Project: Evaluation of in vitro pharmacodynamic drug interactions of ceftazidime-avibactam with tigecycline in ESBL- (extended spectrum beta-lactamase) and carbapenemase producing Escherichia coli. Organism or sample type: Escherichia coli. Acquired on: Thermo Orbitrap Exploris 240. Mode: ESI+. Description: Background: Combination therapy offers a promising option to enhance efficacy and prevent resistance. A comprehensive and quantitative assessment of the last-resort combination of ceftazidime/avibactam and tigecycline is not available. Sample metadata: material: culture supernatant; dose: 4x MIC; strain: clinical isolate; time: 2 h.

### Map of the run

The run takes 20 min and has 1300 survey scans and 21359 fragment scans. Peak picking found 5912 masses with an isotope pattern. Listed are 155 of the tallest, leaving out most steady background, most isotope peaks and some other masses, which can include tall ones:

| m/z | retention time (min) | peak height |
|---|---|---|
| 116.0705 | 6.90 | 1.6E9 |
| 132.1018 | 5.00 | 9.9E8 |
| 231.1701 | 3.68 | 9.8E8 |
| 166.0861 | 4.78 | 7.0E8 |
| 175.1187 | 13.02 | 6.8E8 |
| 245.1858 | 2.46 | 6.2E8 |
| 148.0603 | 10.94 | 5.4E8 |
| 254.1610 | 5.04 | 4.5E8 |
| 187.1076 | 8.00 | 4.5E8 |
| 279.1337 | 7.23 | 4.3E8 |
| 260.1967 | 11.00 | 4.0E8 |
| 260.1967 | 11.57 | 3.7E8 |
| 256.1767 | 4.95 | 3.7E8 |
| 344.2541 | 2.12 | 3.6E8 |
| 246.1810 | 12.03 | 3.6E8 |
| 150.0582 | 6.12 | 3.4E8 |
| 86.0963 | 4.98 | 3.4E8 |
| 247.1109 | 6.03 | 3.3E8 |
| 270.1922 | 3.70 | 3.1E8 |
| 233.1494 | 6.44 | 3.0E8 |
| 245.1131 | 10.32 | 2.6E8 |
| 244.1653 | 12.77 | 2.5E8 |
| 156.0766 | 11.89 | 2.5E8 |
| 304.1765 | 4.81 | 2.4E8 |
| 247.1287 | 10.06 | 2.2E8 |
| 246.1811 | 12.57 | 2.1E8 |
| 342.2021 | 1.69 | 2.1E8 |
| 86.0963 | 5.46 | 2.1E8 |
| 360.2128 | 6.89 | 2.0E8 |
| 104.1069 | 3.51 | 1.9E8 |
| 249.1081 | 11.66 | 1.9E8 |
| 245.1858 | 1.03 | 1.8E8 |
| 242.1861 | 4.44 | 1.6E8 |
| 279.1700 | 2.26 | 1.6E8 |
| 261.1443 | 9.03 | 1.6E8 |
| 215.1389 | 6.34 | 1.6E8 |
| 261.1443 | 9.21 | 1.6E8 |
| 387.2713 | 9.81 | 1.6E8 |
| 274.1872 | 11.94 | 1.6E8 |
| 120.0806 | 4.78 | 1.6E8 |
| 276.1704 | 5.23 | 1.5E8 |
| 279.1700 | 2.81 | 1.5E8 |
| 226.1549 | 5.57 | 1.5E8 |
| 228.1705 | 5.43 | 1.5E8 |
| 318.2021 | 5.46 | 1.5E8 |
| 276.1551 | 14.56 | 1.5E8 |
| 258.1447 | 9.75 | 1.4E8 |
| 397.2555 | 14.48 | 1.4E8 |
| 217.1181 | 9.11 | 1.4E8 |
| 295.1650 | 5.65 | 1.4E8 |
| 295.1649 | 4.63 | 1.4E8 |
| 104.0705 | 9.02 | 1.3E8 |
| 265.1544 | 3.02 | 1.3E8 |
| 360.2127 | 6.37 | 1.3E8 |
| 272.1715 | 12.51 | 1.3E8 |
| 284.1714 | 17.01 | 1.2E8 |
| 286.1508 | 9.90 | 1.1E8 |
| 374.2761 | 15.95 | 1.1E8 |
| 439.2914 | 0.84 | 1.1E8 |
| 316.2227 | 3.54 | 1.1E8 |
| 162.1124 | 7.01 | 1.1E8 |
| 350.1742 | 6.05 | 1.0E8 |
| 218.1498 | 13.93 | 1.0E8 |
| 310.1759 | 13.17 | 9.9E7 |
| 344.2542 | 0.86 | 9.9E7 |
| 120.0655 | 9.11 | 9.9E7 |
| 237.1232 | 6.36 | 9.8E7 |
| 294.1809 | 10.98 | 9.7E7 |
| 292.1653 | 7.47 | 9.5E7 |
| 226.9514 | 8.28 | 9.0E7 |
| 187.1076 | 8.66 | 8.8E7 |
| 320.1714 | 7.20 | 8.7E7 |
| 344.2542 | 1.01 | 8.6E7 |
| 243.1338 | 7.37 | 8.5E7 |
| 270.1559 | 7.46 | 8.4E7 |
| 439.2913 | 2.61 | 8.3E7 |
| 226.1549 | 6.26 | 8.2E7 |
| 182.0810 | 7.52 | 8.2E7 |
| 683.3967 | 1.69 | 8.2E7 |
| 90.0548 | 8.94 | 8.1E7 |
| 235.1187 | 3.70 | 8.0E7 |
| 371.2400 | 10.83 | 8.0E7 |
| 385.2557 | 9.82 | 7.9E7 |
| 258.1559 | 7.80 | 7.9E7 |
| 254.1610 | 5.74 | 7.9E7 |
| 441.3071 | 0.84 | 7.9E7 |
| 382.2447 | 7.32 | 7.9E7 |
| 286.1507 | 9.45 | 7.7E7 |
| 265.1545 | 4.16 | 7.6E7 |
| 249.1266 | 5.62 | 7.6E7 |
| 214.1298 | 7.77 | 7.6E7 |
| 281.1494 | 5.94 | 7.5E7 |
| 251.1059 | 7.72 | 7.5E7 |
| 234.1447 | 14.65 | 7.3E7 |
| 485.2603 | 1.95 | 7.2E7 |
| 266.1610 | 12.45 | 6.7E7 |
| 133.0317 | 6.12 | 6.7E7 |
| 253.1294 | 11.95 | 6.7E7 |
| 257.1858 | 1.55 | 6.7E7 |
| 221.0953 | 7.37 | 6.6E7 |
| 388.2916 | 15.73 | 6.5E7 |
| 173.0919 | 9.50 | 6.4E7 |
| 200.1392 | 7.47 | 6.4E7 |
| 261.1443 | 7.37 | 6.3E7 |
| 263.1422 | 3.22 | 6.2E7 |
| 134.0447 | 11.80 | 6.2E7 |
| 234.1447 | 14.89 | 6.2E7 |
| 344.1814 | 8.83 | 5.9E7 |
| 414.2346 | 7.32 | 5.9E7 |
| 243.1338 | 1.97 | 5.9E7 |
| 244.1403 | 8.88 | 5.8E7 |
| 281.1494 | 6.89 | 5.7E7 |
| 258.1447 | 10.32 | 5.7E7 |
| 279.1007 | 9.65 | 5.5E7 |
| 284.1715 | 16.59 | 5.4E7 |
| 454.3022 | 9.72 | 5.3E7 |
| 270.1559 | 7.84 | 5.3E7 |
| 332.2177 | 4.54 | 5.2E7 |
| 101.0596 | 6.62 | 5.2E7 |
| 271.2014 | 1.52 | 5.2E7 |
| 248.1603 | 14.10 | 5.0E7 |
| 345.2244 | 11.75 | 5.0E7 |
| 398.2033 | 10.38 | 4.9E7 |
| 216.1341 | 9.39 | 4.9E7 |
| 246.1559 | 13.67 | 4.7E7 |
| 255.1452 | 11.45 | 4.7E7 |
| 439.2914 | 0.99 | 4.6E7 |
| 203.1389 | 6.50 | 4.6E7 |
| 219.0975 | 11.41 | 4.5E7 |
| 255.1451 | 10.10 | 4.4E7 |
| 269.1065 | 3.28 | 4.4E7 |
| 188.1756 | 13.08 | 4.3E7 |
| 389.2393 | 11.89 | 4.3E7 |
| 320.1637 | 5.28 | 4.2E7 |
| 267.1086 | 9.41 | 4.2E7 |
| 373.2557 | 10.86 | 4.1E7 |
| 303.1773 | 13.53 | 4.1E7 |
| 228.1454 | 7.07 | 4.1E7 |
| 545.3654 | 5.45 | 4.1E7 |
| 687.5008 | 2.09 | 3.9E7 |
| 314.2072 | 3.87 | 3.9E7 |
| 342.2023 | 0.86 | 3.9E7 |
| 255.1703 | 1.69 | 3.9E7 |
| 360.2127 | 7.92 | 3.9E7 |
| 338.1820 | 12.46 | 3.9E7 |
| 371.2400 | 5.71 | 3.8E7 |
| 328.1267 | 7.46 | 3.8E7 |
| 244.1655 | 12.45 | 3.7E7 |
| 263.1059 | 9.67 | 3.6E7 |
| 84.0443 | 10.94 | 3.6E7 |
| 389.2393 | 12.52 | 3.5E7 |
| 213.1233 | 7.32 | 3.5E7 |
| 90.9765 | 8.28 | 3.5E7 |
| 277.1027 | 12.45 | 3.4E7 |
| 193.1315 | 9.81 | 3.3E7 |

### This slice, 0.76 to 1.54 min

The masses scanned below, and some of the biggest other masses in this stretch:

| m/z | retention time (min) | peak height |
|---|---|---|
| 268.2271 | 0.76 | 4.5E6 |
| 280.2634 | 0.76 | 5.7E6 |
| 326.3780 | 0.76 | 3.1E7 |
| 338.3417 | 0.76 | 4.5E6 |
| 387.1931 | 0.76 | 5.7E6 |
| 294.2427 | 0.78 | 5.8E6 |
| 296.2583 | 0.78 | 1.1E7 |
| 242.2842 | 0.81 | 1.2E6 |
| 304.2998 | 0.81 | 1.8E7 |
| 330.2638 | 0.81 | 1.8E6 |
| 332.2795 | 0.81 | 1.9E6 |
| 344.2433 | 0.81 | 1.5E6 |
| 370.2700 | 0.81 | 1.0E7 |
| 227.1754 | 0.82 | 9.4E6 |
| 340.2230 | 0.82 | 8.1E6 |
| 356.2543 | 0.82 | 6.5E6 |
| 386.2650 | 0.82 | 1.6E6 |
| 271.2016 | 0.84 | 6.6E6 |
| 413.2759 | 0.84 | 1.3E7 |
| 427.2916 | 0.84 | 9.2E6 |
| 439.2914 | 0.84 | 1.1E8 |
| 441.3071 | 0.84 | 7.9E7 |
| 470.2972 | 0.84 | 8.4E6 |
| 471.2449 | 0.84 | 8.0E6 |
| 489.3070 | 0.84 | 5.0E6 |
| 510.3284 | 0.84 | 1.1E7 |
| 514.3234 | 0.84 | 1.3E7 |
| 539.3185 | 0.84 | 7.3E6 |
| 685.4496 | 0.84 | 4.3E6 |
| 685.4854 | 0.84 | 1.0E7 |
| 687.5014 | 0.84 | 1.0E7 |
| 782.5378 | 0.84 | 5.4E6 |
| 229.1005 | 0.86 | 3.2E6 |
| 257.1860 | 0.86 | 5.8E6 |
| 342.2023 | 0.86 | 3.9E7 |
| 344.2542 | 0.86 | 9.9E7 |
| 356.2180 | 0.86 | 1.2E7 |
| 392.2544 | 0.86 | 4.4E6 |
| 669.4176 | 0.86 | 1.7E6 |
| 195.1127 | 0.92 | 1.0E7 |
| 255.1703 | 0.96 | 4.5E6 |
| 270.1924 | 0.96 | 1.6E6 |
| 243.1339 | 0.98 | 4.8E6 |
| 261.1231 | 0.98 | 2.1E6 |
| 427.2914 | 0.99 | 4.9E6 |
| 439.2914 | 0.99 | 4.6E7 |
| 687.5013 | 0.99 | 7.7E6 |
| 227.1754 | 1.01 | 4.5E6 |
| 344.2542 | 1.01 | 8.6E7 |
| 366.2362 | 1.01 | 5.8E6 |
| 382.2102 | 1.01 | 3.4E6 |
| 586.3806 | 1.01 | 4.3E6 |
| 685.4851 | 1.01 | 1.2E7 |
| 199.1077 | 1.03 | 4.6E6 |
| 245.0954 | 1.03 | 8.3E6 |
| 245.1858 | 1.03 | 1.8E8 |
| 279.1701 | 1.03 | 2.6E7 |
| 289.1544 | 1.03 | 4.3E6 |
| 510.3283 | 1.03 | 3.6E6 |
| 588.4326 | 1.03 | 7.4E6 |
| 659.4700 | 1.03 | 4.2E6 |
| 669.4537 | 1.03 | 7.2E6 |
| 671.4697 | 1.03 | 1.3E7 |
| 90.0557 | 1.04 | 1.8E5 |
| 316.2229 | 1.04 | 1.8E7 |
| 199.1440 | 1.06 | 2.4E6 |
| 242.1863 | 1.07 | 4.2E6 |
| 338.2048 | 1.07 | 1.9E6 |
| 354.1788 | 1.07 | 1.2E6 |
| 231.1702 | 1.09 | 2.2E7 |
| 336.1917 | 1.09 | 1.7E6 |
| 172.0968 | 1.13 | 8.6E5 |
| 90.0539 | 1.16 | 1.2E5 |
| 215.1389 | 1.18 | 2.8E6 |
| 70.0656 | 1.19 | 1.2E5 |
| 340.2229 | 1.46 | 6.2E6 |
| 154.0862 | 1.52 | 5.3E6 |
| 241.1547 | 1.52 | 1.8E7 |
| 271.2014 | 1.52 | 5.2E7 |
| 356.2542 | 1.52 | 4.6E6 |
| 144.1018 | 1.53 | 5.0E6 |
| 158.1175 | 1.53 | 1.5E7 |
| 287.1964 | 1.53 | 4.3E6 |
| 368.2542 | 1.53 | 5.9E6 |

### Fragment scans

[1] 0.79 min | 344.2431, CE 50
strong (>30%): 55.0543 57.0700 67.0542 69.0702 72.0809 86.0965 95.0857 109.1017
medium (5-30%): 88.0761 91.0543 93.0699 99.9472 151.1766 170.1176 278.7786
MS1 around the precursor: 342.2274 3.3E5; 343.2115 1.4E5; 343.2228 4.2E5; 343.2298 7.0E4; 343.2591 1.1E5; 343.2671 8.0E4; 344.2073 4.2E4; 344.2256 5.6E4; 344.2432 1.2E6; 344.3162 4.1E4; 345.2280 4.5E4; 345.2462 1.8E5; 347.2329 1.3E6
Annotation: Ion C18H34NO5+, likely [M+H]+ of C18H33NO5; structure open. Estimated probability 0.80.
Assigned peaks: 170.1176: C9H16NO2+; 109.1017: C8H13+; 95.0857: C7H11+; 93.0699: C7H9+; 91.0543: C7H7+; 88.0761: C4H10NO+; 86.0965: C5H12N+; 72.0809: C4H10N+; 69.0702: C5H9+; 67.0542: C5H7+; 57.0700: C4H9+; 55.0543: C4H7+

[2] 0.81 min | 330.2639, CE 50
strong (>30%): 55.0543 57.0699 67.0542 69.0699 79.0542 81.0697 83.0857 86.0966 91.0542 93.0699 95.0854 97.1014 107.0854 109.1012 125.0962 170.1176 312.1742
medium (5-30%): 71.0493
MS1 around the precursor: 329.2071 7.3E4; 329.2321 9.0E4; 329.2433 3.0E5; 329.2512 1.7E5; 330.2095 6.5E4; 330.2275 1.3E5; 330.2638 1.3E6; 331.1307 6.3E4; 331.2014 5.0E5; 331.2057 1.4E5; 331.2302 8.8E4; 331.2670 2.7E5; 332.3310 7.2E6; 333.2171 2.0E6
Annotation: Composition C18H36NO4+; not identified further. Estimated probability 1.00.
Assigned peaks: 170.1176: C9H16NO2+; 125.0962: C8H13O+; 109.1012: C8H13+; 107.0854: C8H11+; 97.1014: C7H13+; 95.0854: C7H11+; 93.0699: C7H9+; 91.0542: C7H7+; 83.0857: C6H11+; 81.0697: C6H9+; 79.0542: C6H7+; 71.0493: C4H7O+; 69.0699: C5H9+; 67.0542: C5H7+; 57.0699: C4H9+; 55.0543: C4H7+

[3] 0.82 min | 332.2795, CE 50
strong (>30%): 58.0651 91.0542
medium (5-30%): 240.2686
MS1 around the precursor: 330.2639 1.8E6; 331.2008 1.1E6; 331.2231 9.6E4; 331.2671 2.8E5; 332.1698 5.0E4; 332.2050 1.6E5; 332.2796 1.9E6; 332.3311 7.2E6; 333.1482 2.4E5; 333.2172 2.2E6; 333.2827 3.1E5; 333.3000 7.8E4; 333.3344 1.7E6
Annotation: Composition C18H38NO4+; not identified further. Estimated probability 0.99. Class: Fatty Acyls.
Assigned peaks: 240.2686: C16H34N+ loss of C2H4O4; 91.0542: C7H7+

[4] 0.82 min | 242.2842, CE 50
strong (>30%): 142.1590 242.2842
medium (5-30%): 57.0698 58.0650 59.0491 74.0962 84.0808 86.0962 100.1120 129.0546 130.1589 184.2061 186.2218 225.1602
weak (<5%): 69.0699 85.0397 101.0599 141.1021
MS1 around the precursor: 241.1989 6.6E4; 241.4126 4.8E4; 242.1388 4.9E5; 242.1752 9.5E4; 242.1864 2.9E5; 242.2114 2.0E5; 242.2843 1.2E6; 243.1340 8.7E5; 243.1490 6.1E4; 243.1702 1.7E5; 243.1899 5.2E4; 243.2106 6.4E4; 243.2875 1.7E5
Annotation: Composition C16H36N+; not identified further. Estimated probability 1.00.
Assigned peaks: 242.2842: C16H36N+ (precursor); 186.2218: C12H28N+ loss of C4H8; 184.2061: C12H26N+ loss of C4H10; 142.1590: C9H20N+; 130.1589: C8H20N+; 100.1120: C6H14N+; 86.0962: C5H12N+; 74.0962: C4H12N+; 69.0699: C5H9+; 58.0650: C3H8N+; 57.0698: C4H9+

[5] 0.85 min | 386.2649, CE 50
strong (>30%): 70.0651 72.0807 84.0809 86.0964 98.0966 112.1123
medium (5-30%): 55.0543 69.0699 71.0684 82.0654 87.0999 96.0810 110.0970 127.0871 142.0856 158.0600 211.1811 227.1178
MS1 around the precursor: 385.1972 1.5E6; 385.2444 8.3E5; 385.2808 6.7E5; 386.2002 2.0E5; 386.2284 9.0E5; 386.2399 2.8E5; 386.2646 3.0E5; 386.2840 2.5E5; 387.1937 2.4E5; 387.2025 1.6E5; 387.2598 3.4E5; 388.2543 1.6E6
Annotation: Composition C19H36N3O5+; not identified further. Another ion of the same compound would help confirm this. Estimated probability 0.96.
Assigned peaks: 211.1811: C12H23N2O+; 158.0600: C10H8NO+; 142.0856: C7H12NO2+; 127.0871: C6H11N2O+; 112.1123: C7H14N+; 110.0970: C7H12N+; 98.0966: C6H12N+; 96.0810: C6H10N+; 86.0964: C5H12N+; 84.0809: C5H10N+; 82.0654: C5H8N+; 72.0807: C4H10N+; 70.0651: C4H8N+; 69.0699: C5H9+; 55.0543: C4H7+

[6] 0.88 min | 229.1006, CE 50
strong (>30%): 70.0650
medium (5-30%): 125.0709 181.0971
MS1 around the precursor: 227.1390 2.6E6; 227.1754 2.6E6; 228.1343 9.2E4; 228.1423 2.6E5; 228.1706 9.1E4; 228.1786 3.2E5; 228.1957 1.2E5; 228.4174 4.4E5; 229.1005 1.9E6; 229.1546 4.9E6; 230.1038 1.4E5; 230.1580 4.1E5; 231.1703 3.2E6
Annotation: Ion C10H17N2O2S+, likely [M+H]+ of C10H16N2O2S; structure open. Estimated probability 0.97.
Assigned peaks: 181.0971: C9H13N2O2+ loss of CH4S; 125.0709: C6H9N2O+; 70.0650: C4H8N+
Ranked candidates for C10H16N2O2S [M+H]+: cyclo(methionylpropyl), CSCCC1NC(=O)C2CCCN2C1=O: 0.49; something else: 0.51

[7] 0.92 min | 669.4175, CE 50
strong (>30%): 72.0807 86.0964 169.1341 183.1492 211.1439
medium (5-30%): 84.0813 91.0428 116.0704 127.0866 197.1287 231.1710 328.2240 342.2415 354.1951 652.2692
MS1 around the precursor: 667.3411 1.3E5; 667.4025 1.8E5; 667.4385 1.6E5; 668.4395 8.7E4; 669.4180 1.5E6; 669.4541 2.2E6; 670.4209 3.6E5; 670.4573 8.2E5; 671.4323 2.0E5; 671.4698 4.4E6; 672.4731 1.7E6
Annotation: Ion C32H57N6O9+, likely [M+H]+ of C32H56N6O9; structure open. Estimated probability 0.92.
Assigned peaks: 342.2415: C20H30N4O+•; 231.1710: C11H23N2O3+; 211.1439: C11H19N2O2+; 197.1287: C10H17N2O2+; 183.1492: C10H19N2O+; 169.1341: C9H17N2O+; 127.0866: C6H11N2O+; 116.0704: C5H10NO2+; 86.0964: C5H12N+; 84.0813: C5H10N+; 72.0807: C4H10N+

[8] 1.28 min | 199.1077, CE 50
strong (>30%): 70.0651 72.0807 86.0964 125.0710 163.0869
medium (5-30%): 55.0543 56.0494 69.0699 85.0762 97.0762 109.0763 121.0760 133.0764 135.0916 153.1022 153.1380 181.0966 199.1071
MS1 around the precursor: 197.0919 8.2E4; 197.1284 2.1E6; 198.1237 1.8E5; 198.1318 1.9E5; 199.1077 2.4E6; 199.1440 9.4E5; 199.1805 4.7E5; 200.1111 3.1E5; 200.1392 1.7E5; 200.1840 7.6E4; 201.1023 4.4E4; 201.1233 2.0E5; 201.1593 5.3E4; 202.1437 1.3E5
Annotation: Composition C9H15N2O3+; not identified further. Estimated probability 1.00.
Assigned peaks: 199.1071: C9H15N2O3+ (precursor); 181.0966: C9H13N2O2+ loss of H2O; 163.0869: C9H11N2O+ loss of 2 H2O; 153.1022: C8H13N2O+ loss of CH2O2; 135.0916: C8H11N2+ loss of CH2O2 + H2O; 133.0764: C8H9N2+; 125.0710: C6H9N2O+ loss of C3H6O2; 121.0760: C7H9N2+ loss of C2H6O3; 109.0763: C6H9N2+ loss of C3H6O3; 97.0762: C5H9N2+; 86.0964: C5H12N+; 85.0762: C4H9N2+; 72.0807: C4H10N+; 70.0651: C4H8N+; 69.0699: C5H9+; 56.0494: C3H6N+; 55.0543: C4H7+

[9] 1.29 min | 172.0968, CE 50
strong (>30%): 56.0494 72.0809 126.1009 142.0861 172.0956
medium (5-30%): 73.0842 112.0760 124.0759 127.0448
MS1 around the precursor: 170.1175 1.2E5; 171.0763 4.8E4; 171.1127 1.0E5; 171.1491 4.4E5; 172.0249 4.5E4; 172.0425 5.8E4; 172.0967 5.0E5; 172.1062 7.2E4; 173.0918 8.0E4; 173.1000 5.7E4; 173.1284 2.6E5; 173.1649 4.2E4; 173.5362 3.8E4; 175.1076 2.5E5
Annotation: Composition C8H14NO3+; not identified further. Estimated probability 1.00.
Assigned peaks: 172.0956: C8H14NO3+ (precursor); 142.0861: C7H12NO2+ loss of CH2O; 124.0759: C7H10NO+ loss of CH4O2; 112.0760: C6H10NO+ loss of C2H4O2; 72.0809: C4H10N+; 56.0494: C3H6N+

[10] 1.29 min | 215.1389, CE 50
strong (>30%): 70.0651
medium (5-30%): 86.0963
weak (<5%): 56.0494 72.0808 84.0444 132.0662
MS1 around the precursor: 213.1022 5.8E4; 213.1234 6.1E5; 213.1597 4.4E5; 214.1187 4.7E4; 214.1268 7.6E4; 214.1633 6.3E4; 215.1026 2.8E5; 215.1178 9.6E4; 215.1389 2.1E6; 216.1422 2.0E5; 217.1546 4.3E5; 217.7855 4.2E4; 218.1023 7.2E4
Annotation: Formula C10H18N2O3, ion [M+H]+. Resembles H-Pro-Val-OH (CC(C)C(NC(=O)C1CCCN1)C(=O)O) but not peak for peak; possibly an isomer.
Assigned peaks: 86.0963: C5H12N+; 84.0444: C4H6NO+; 72.0808: C4H10N+; 70.0651: C4H8N+

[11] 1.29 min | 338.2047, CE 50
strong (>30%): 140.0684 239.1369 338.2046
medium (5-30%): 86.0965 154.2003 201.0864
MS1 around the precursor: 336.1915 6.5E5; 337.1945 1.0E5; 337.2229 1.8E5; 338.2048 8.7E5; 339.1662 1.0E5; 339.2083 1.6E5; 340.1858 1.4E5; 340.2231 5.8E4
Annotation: Ion C15H29N3NaO4+, likely [M+Na]+ of C15H29N3O4; structure open. Estimated probability 0.95.
Assigned peaks: 338.2046: C15H29N3NaO4+ (precursor); 239.1369: C10H20N2NaO3+ loss of C5H9NO; 201.0864: C8H13N2O4+; 140.0684: C5H11NNaO2+; 86.0965: C5H12N+
Ranked candidates for C15H29N3O4 [M+Na]+: CC(C)C(N)C(=O)NC(C(=O)NC(C(=O)O)C(C)C)C(C)C: 0.35; something else: 0.65

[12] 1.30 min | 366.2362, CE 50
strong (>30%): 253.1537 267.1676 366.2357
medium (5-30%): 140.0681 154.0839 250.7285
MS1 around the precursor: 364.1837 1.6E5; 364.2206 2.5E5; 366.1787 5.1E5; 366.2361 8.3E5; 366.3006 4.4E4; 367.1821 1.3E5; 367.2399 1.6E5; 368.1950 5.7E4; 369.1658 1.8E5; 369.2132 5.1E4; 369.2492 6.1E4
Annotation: Ion C17H33N3NaO4+, likely [M+Na]+ of C17H33N3O4; structure open. Estimated probability 0.98.
Assigned peaks: 366.2357: C17H33N3NaO4+ (precursor); 267.1676: C12H24N2NaO3+ loss of C5H9NO; 253.1537: C13H21N2O3+; 154.0839: C6H13NNaO2+; 140.0681: C5H11NNaO2+

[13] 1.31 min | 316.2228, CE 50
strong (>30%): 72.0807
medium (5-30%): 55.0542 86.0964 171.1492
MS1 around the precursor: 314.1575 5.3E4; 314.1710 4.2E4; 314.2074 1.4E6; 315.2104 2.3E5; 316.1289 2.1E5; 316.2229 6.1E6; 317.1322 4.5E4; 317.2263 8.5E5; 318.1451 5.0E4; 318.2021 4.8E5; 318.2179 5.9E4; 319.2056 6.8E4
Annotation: Comes out with scan 11, and together they fit one molecule, C15H29N3O4, as [M+Na]+ there and [M+H]+ here. That would make the ion C15H30N3O4+.
Assigned peaks: 171.1492: C9H19N2O+; 86.0964: C5H12N+; 72.0807: C4H10N+; 55.0542: C4H7+

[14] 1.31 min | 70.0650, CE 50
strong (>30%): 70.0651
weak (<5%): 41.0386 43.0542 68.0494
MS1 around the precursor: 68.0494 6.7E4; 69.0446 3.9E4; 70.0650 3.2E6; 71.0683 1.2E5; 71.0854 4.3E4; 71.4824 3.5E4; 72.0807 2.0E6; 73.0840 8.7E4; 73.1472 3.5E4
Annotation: Composition C4H8N+; not identified further. Estimated probability 0.99.
Assigned peaks: 70.0651: C4H8N+ (precursor); 43.0542: C3H7+ loss of HCN; 41.0386: C3H5+ loss of CH3N

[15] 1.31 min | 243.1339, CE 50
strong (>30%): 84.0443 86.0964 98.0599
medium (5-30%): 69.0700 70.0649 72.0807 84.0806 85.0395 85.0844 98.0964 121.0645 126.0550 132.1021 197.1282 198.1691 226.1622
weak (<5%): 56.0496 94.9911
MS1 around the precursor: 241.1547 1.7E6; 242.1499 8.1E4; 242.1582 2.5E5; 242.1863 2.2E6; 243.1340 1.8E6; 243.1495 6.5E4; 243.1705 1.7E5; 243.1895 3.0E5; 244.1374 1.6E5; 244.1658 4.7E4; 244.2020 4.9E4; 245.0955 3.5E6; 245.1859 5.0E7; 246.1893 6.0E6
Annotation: Composition C11H19N2O4+; not identified further. Estimated probability 1.00.
Assigned peaks: 197.1282: C10H17N2O2+ loss of CH2O2; 132.1021: C6H14NO2+; 126.0550: C6H8NO2+; 121.0645: C8H9O+; 98.0964: C6H12N+; 98.0599: C5H8NO+; 86.0964: C5H12N+; 85.0395: C3H5N2O+; 84.0806: C5H10N+; 84.0443: C4H6NO+; 72.0807: C4H10N+; 70.0649: C4H8N+; 69.0700: C5H9+; 56.0496: C3H6N+

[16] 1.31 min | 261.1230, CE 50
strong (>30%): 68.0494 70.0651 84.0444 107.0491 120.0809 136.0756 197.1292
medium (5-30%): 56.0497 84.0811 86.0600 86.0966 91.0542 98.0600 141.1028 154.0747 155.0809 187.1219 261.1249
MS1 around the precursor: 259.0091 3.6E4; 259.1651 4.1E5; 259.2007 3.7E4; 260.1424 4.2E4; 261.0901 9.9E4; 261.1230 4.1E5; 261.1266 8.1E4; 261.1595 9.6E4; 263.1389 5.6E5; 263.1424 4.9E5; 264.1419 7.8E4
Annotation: [M+H]+ of C14H16N2O3. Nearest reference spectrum cyclo(tyrosyl-prolyl), O=C1NC(Cc2ccc(O)cc2)C(=O)N2CCCC12; the fit is partial, so an isomer is as likely.
Assigned peaks: 261.1249: C14H17N2O3+ (precursor); 155.0809: C7H11N2O2+; 141.1028: C7H13N2O+; 136.0756: C8H10NO+; 120.0809: C8H10N+; 107.0491: C7H7O+; 98.0600: C5H8NO+; 86.0966: C5H12N+; 86.0600: C4H8NO+; 84.0444: C4H6NO+; 70.0651: C4H8N+

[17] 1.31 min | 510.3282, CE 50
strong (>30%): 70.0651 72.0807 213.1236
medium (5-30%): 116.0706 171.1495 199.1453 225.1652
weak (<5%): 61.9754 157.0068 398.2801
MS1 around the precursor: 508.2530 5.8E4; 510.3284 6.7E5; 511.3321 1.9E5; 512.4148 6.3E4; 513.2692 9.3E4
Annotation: Ion C25H44N5O6+, likely [M+H]+ of C25H43N5O6; structure open. Estimated probability 0.99. Class: Polypeptides.
Assigned peaks: 398.2801: C24H36N3O2+; 213.1236: C10H17N2O3+; 171.1495: C9H19N2O+; 116.0706: C5H10NO2+; 72.0807: C4H10N+; 70.0651: C4H8N+
Ranked candidates for C25H43N5O6 [M+H]+: CC(C)C(N)C(=O)NC(C(=O)NC(C(=O)N1CCCC1C(=O)N1CCCC1C(=O)O)C(C)C)C(C)C: 0.53; something else: 0.47

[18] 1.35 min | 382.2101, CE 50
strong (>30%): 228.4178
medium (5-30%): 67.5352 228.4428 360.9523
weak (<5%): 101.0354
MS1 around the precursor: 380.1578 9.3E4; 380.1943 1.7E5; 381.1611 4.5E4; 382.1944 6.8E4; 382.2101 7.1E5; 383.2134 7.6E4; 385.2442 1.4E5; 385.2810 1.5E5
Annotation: Elutes with scan 12, and together they fit one molecule, C17H33N3O4, as [M+Na]+ there and [M+K]+ here. So this ion is probably C17H33KN3O4+.

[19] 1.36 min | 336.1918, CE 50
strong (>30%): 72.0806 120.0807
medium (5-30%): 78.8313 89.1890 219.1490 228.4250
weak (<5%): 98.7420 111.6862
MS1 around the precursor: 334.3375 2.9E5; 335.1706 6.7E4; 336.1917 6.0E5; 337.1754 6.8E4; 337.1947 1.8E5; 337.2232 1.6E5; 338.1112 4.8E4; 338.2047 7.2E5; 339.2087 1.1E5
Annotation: Ion C17H26N3O4+, likely [M+H]+ of C17H25N3O4; structure open. Estimated probability 0.99.
Assigned peaks: 219.1490: C13H19N2O+; 120.0807: C8H10N+; 72.0806: C4H10N+
Ranked candidates for C17H25N3O4 [M+H]+: Phe-Val-Ala, CC(NC(=O)C(NC(=O)C(N)Cc1ccccc1)C(C)C)C(=O)O: 0.12; Val-Phe-Ala, CC(NC(=O)C(Cc1ccccc1)NC(=O)C(N)C(C)C)C(=O)O: 0.08; something else: 0.80

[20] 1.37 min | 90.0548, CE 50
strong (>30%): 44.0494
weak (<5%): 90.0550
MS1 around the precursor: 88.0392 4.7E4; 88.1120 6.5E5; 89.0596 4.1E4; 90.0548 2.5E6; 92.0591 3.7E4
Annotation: Ion C3H8NO2+, likely [M+H]+ of C3H7NO2; structure open. This scan alone may not settle the call. Estimated probability 0.78.
Assigned peaks: 90.0550: C3H8NO2+ (precursor); 44.0494: C2H6N+ loss of CH2O2
Ranked candidates for C3H7NO2 [M+H]+: Alanine, CC(N)C(=O)O: 0.31; something else: 0.69

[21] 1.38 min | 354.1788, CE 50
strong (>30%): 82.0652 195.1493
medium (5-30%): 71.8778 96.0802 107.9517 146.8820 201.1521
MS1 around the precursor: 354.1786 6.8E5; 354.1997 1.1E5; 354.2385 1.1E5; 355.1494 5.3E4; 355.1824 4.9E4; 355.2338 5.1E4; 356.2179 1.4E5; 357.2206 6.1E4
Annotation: Ion C15H29KN3O4+, likely [M+K]+ of C15H29N3O4; structure open. Another ion of the same compound would help confirm this. Estimated probability 0.91.
Assigned peaks: 201.1521: C14H19N+•; 195.1493: C11H19N2O+; 96.0802: C6H10N+; 82.0652: C5H8N+

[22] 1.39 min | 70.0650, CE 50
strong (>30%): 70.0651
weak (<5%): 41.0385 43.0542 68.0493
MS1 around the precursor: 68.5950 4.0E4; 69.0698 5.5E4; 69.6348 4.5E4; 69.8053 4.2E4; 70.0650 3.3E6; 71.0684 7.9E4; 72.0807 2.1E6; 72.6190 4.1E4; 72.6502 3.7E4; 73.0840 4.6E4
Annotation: Composition C4H8N+; not identified further. Possibly formed in the source. Estimated probability 0.99.
Assigned peaks: 70.0651: C4H8N+ (precursor); 43.0542: C3H7+ loss of HCN; 41.0385: C3H5+ loss of CH3N

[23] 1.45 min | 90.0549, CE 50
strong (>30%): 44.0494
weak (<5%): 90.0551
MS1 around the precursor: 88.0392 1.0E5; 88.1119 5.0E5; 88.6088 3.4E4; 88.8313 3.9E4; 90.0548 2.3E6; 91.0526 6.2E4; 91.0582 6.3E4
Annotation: Ion C3H8NO2+, likely [M+H]+ of C3H7NO2; structure open. This scan alone may not settle the call. Estimated probability 0.71.
Assigned peaks: 90.0551: C3H8NO2+ (precursor); 44.0494: C2H6N+ loss of CH2O2
Ranked candidates for C3H7NO2 [M+H]+: Alanine, CC(N)C(=O)O: 0.31; something else: 0.69

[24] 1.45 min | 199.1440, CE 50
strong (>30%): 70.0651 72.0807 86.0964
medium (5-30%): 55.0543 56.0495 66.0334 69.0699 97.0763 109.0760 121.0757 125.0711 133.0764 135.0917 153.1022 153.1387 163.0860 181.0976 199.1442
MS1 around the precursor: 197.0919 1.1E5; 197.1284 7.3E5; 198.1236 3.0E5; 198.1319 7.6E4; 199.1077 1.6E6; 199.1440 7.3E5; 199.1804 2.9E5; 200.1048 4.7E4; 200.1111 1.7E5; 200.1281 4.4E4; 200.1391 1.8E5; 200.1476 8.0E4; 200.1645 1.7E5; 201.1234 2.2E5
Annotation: Composition C10H19N2O2+; not identified further. Estimated probability 1.00.
Assigned peaks: 199.1442: C10H19N2O2+ (precursor); 153.1387: C9H17N2+ loss of CH2O2; 153.1022: C8H13N2O+ loss of C2H6O; 135.0917: C8H11N2+; 133.0764: C8H9N2+; 125.0711: C6H9N2O+ loss of C4H10O; 121.0757: C7H9N2+; 109.0760: C6H9N2+ loss of C4H10O2; 97.0763: C5H9N2+; 86.0964: C5H12N+; 72.0807: C4H10N+; 70.0651: C4H8N+; 69.0699: C5H9+; 66.0334: C4H4N+; 56.0495: C3H6N+; 55.0543: C4H7+
Ranked candidates for C10H18N2O2 [M+H]+: 3,6-Diisopropylpiperazine-2,5-dione, CC(C)C1NC(=O)C(C(C)C)NC1=O: 0.22; 3-propan-2-yl-6-propylpiperazine-2,5-dione, CCCC1NC(=O)C(C(C)C)NC1=O: 0.14; something else: 0.64

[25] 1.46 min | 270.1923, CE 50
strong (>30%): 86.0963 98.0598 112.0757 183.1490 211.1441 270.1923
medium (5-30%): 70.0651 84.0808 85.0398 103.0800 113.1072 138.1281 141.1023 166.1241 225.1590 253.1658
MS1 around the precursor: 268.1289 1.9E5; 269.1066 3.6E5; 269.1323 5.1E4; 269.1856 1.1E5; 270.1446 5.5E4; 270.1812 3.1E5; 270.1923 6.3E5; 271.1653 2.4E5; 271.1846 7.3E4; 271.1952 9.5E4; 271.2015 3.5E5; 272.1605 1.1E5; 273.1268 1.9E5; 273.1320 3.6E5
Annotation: Ion C12H24N5O2+, likely [M+H]+ of C12H23N5O2; structure open. Estimated probability 0.96.
Assigned peaks: 270.1923: C12H24N5O2+ (precursor); 253.1658: C12H21N4O2+ loss of NH3; 211.1441: C11H19N2O2+ loss of CH5N3; 183.1490: C10H19N2O+ loss of C2H5N3O; 141.1023: C7H13N2O+; 138.1281: C9H16N+; 113.1072: C6H13N2+; 112.0757: C6H10NO+; 98.0598: C5H8NO+; 86.0963: C5H12N+; 85.0398: C3H5N2O+; 84.0808: C5H10N+; 70.0651: C4H8N+
Ranked candidates for C12H23N5O2 [M+H]+: cyclo(L-Leu-Arg), CC(C)CC1NC(=O)C(CCCNC(=N)N)NC1=O: 0.44; CCC(C)C1NC(=O)C(CCCNC(=N)N)NC1=O (in silico): 0.07; something else: 0.49

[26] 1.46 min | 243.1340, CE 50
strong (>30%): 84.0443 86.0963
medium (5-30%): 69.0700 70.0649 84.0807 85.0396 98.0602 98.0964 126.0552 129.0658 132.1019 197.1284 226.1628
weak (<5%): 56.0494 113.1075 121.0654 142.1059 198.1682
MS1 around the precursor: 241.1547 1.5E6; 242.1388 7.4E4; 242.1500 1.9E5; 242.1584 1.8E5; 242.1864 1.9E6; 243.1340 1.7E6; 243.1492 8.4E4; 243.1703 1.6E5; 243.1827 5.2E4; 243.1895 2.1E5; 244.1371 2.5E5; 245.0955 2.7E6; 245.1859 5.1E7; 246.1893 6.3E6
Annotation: Composition C11H19N2O4+; not identified further. Estimated probability 1.00.
Assigned peaks: 197.1284: C10H17N2O2+ loss of CH2O2; 132.1019: C6H14NO2+; 129.0658: C5H9N2O2+; 126.0552: C6H8NO2+; 121.0654: C8H9O+; 98.0964: C6H12N+; 98.0602: C5H8NO+; 86.0963: C5H12N+; 85.0396: C3H5N2O+; 84.0807: C5H10N+; 84.0443: C4H6NO+; 70.0649: C4H8N+; 69.0700: C5H9+; 56.0494: C3H6N+

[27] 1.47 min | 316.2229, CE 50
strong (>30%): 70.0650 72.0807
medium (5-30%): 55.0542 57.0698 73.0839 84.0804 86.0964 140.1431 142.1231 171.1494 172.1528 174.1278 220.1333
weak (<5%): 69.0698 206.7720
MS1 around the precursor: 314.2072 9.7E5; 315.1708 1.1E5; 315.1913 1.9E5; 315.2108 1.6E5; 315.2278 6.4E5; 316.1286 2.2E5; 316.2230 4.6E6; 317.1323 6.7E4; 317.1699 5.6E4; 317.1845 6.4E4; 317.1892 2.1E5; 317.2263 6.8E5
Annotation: Elutes with scan 11, and together they fit one molecule, C15H29N3O4, as [M+Na]+ there and [M+H]+ here. That would make the ion C15H30N3O4+.
Assigned peaks: 220.1333: C13H18NO2+; 174.1278: C12H16N+; 171.1494: C9H19N2O+; 142.1231: C8H16NO+; 140.1431: C9H18N+; 86.0964: C5H12N+; 84.0804: C5H10N+; 72.0807: C4H10N+; 70.0650: C4H8N+; 69.0698: C5H9+; 57.0698: C4H9+; 55.0542: C4H7+
Ranked candidates for C15H29N3O4 [M+H]+: CC(C)C(N)C(=O)NC(C(=O)NC(C(=O)O)C(C)C)C(C)C: 0.46; something else: 0.54

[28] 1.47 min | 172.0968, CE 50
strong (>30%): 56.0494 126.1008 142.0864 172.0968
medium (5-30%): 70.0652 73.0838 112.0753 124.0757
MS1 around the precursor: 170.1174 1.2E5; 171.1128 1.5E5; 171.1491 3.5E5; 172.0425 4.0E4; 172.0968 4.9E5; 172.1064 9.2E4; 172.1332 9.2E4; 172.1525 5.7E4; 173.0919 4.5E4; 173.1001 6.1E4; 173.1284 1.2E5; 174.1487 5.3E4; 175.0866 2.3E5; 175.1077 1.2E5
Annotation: Composition C8H14NO3+; not identified further. Estimated probability 1.00.
Assigned peaks: 172.0968: C8H14NO3+ (precursor); 142.0864: C7H12NO2+ loss of CH2O; 124.0757: C7H10NO+ loss of CH4O2; 112.0753: C6H10NO+ loss of C2H4O2; 70.0652: C4H8N+; 56.0494: C3H6N+

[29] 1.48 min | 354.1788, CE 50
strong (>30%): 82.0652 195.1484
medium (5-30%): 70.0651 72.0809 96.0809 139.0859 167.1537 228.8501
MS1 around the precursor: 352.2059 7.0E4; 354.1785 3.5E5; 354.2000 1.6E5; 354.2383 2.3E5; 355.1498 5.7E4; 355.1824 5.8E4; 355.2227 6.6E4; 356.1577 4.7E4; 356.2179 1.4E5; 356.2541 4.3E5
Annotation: Ion C15H29KN3O4+, likely [M+K]+ of C15H29N3O4; structure open. Another ion of the same compound would help confirm this. Estimated probability 0.92.
Assigned peaks: 195.1484: C11H19N2O+; 167.1537: C10H19N2+; 139.0859: C7H11N2O+; 96.0809: C6H10N+; 82.0652: C5H8N+; 72.0809: C4H10N+; 70.0651: C4H8N+

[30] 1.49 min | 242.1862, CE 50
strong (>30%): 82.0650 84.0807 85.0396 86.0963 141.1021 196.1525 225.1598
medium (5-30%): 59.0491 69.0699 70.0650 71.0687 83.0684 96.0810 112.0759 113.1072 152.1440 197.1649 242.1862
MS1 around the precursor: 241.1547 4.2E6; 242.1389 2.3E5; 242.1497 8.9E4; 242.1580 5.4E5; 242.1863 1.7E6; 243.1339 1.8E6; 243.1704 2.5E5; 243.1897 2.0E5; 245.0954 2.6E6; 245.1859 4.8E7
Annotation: Ion C12H24N3O2+, likely [M+H]+ of C12H23N3O2; structure open. Estimated probability 0.71.
Assigned peaks: 242.1862: C12H24N3O2+ (precursor); 225.1598: C12H21N2O2+ loss of NH3; 197.1649: C11H21N2O+ loss of CH3NO; 152.1440: C10H18N+ loss of C2H6N2O2; 141.1021: C7H13N2O+; 113.1072: C6H13N2+; 112.0759: C6H10NO+; 96.0810: C6H10N+; 86.0963: C5H12N+; 85.0396: C3H5N2O+; 84.0807: C5H10N+; 82.0650: C5H8N+; 70.0650: C4H8N+; 69.0699: C5H9+; 59.0491: C3H7O+
Ranked candidates for C12H23N3O2 [M+H]+: 3-(4-aminobutyl)-6-(2-methylpropyl)piperazine-2,5-dione, CC(C)CC1NC(=O)C(CCCCN)NC1=O: 0.34; 3-(4-aminobutyl)-6-[(2S)-butan-2-yl]piperazine-2,5-dione, CCC(C)C1NC(=O)C(CCCCN)NC1=O (in silico): 0.12; something else: 0.54

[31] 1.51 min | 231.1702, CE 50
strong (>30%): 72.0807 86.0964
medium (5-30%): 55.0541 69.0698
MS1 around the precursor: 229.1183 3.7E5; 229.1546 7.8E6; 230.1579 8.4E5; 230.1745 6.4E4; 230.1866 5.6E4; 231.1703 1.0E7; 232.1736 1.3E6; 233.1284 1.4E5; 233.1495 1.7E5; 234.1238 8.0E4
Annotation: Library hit: ValylIsoleucine; C11H22N2O3; [M+H]+; CCC(C)C(NC(=O)C(N)C(C)C)C(=O)O. Stereochemistry is not determined.
Assigned peaks: 86.0964: C5H12N+; 72.0807: C4H10N+; 55.0541: C4H7+

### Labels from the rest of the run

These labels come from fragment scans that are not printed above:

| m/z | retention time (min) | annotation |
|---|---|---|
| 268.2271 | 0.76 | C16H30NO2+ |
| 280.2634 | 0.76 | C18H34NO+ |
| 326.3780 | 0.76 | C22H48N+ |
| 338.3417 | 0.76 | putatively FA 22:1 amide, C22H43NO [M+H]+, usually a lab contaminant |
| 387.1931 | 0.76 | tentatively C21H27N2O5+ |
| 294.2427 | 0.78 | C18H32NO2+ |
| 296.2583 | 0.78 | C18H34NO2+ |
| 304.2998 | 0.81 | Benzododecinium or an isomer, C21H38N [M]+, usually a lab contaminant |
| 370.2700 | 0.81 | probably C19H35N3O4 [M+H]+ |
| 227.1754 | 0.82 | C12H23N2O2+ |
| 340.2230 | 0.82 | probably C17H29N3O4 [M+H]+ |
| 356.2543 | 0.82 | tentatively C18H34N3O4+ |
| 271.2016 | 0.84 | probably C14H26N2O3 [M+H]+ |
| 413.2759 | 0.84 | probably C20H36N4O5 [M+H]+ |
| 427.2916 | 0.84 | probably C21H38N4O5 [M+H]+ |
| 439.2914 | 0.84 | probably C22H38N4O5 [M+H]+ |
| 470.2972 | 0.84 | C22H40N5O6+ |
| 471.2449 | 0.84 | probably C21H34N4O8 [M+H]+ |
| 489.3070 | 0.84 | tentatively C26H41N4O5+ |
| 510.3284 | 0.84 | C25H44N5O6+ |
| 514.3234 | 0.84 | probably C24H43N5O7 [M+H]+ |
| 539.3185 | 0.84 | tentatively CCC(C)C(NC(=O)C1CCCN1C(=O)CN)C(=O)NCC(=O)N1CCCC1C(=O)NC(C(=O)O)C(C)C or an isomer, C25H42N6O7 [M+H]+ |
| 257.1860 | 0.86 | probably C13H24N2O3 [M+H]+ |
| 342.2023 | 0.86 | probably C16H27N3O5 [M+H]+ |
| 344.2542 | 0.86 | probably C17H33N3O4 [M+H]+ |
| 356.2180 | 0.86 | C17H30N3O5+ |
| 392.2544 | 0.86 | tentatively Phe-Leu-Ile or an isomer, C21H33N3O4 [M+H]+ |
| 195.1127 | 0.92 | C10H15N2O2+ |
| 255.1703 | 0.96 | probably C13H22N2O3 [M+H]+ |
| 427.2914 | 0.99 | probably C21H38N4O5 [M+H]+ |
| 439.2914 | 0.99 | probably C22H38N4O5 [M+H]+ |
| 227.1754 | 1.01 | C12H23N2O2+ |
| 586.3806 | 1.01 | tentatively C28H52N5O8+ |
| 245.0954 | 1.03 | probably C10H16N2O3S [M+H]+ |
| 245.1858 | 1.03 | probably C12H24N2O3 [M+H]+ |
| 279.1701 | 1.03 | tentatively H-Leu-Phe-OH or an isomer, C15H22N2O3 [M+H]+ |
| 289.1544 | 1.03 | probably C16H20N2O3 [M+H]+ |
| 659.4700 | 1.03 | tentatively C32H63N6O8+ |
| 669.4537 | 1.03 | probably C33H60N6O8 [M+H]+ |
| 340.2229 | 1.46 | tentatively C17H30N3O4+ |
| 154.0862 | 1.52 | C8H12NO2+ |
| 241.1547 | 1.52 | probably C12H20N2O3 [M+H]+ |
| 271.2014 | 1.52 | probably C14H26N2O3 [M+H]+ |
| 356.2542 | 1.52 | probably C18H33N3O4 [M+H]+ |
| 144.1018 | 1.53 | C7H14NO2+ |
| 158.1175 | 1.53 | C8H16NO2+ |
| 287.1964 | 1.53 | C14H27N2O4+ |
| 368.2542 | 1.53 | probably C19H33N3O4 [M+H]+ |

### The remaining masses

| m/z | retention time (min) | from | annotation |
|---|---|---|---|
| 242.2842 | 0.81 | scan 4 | C16H36N+ |
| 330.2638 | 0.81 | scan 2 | C18H36NO4+ |
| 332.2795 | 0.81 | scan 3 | C18H38NO4+ |
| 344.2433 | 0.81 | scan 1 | probably C18H33NO5 [M+H]+ |
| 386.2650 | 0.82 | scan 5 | probably C19H36N3O5+ |
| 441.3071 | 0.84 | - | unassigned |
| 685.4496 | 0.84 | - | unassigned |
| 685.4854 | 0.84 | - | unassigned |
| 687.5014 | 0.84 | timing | probably [2M+H]+ of the molecule that gives 344.2542 (C17H33N3O4) |
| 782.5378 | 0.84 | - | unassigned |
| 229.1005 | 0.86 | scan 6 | probably C10H16N2O2S [M+H]+ |
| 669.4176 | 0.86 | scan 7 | probably C32H56N6O9 [M+H]+ |
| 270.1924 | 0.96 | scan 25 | probably C12H23N5O2 [M+H]+ |
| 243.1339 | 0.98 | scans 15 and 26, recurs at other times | C11H19N2O4+ (perhaps background, or a peak's tail) |
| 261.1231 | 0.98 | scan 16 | tentatively cyclo(tyrosyl-prolyl) or an isomer, C14H16N2O3 [M+H]+ |
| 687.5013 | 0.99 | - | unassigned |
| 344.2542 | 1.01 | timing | probably [M+H]+ of the molecule that gives 366.2362 (C17H33N3O4) |
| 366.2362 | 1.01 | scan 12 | probably C17H33N3O4 [M+Na]+ |
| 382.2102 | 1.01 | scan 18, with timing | probably [M+K]+ of the molecule that gives 366.2362 (C17H33N3O4) |
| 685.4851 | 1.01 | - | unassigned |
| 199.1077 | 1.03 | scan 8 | C9H15N2O3+ |
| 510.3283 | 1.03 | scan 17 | probably C25H43N5O6 [M+H]+ |
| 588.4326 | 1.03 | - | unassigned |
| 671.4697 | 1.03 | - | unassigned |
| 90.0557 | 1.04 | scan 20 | probably C3H7NO2 [M+H]+ |
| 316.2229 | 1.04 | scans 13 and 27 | probably C15H29N3O4 [M+H]+ |
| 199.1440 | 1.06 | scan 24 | C10H19N2O2+ |
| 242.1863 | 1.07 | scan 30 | probably C12H23N3O2 [M+H]+ |
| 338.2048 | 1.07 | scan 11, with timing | probably [M+Na]+ of the molecule that gives 316.2229 (C15H29N3O4) |
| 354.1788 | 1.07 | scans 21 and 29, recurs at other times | probably C15H29N3O4 [M+K]+ (perhaps background, or a peak's tail) |
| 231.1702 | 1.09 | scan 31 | putatively ValylIsoleucine or an isomer, C11H22N2O3 [M+H]+ |
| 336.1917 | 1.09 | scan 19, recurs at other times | probably C17H25N3O4 [M+H]+ (perhaps background, or a peak's tail) |
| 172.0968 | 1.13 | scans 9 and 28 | C8H14NO3+ |
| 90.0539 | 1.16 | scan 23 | probably C3H7NO2 [M+H]+ |
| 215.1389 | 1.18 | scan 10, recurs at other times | tentatively H-Pro-Val-OH or an isomer, C10H18N2O3 [M+H]+ (perhaps background, or a peak's tail) |
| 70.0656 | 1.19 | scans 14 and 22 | C4H8N+ |

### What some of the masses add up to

- At 0.86 min, 2 masses probably come from one molecule, C17H33N3O4: 344.2542 [M+H]+ and 687.5014 [2M+H]+.
- At 1.01 min, 3 masses probably come from one molecule, C17H33N3O4: 366.2362 [M+Na]+, 344.2542 [M+H]+ and 382.2102 [M+K]+.
- At 1.04 min, 2 masses probably come from one molecule, C15H29N3O4: 316.2229 [M+H]+ and 338.2048 [M+Na]+.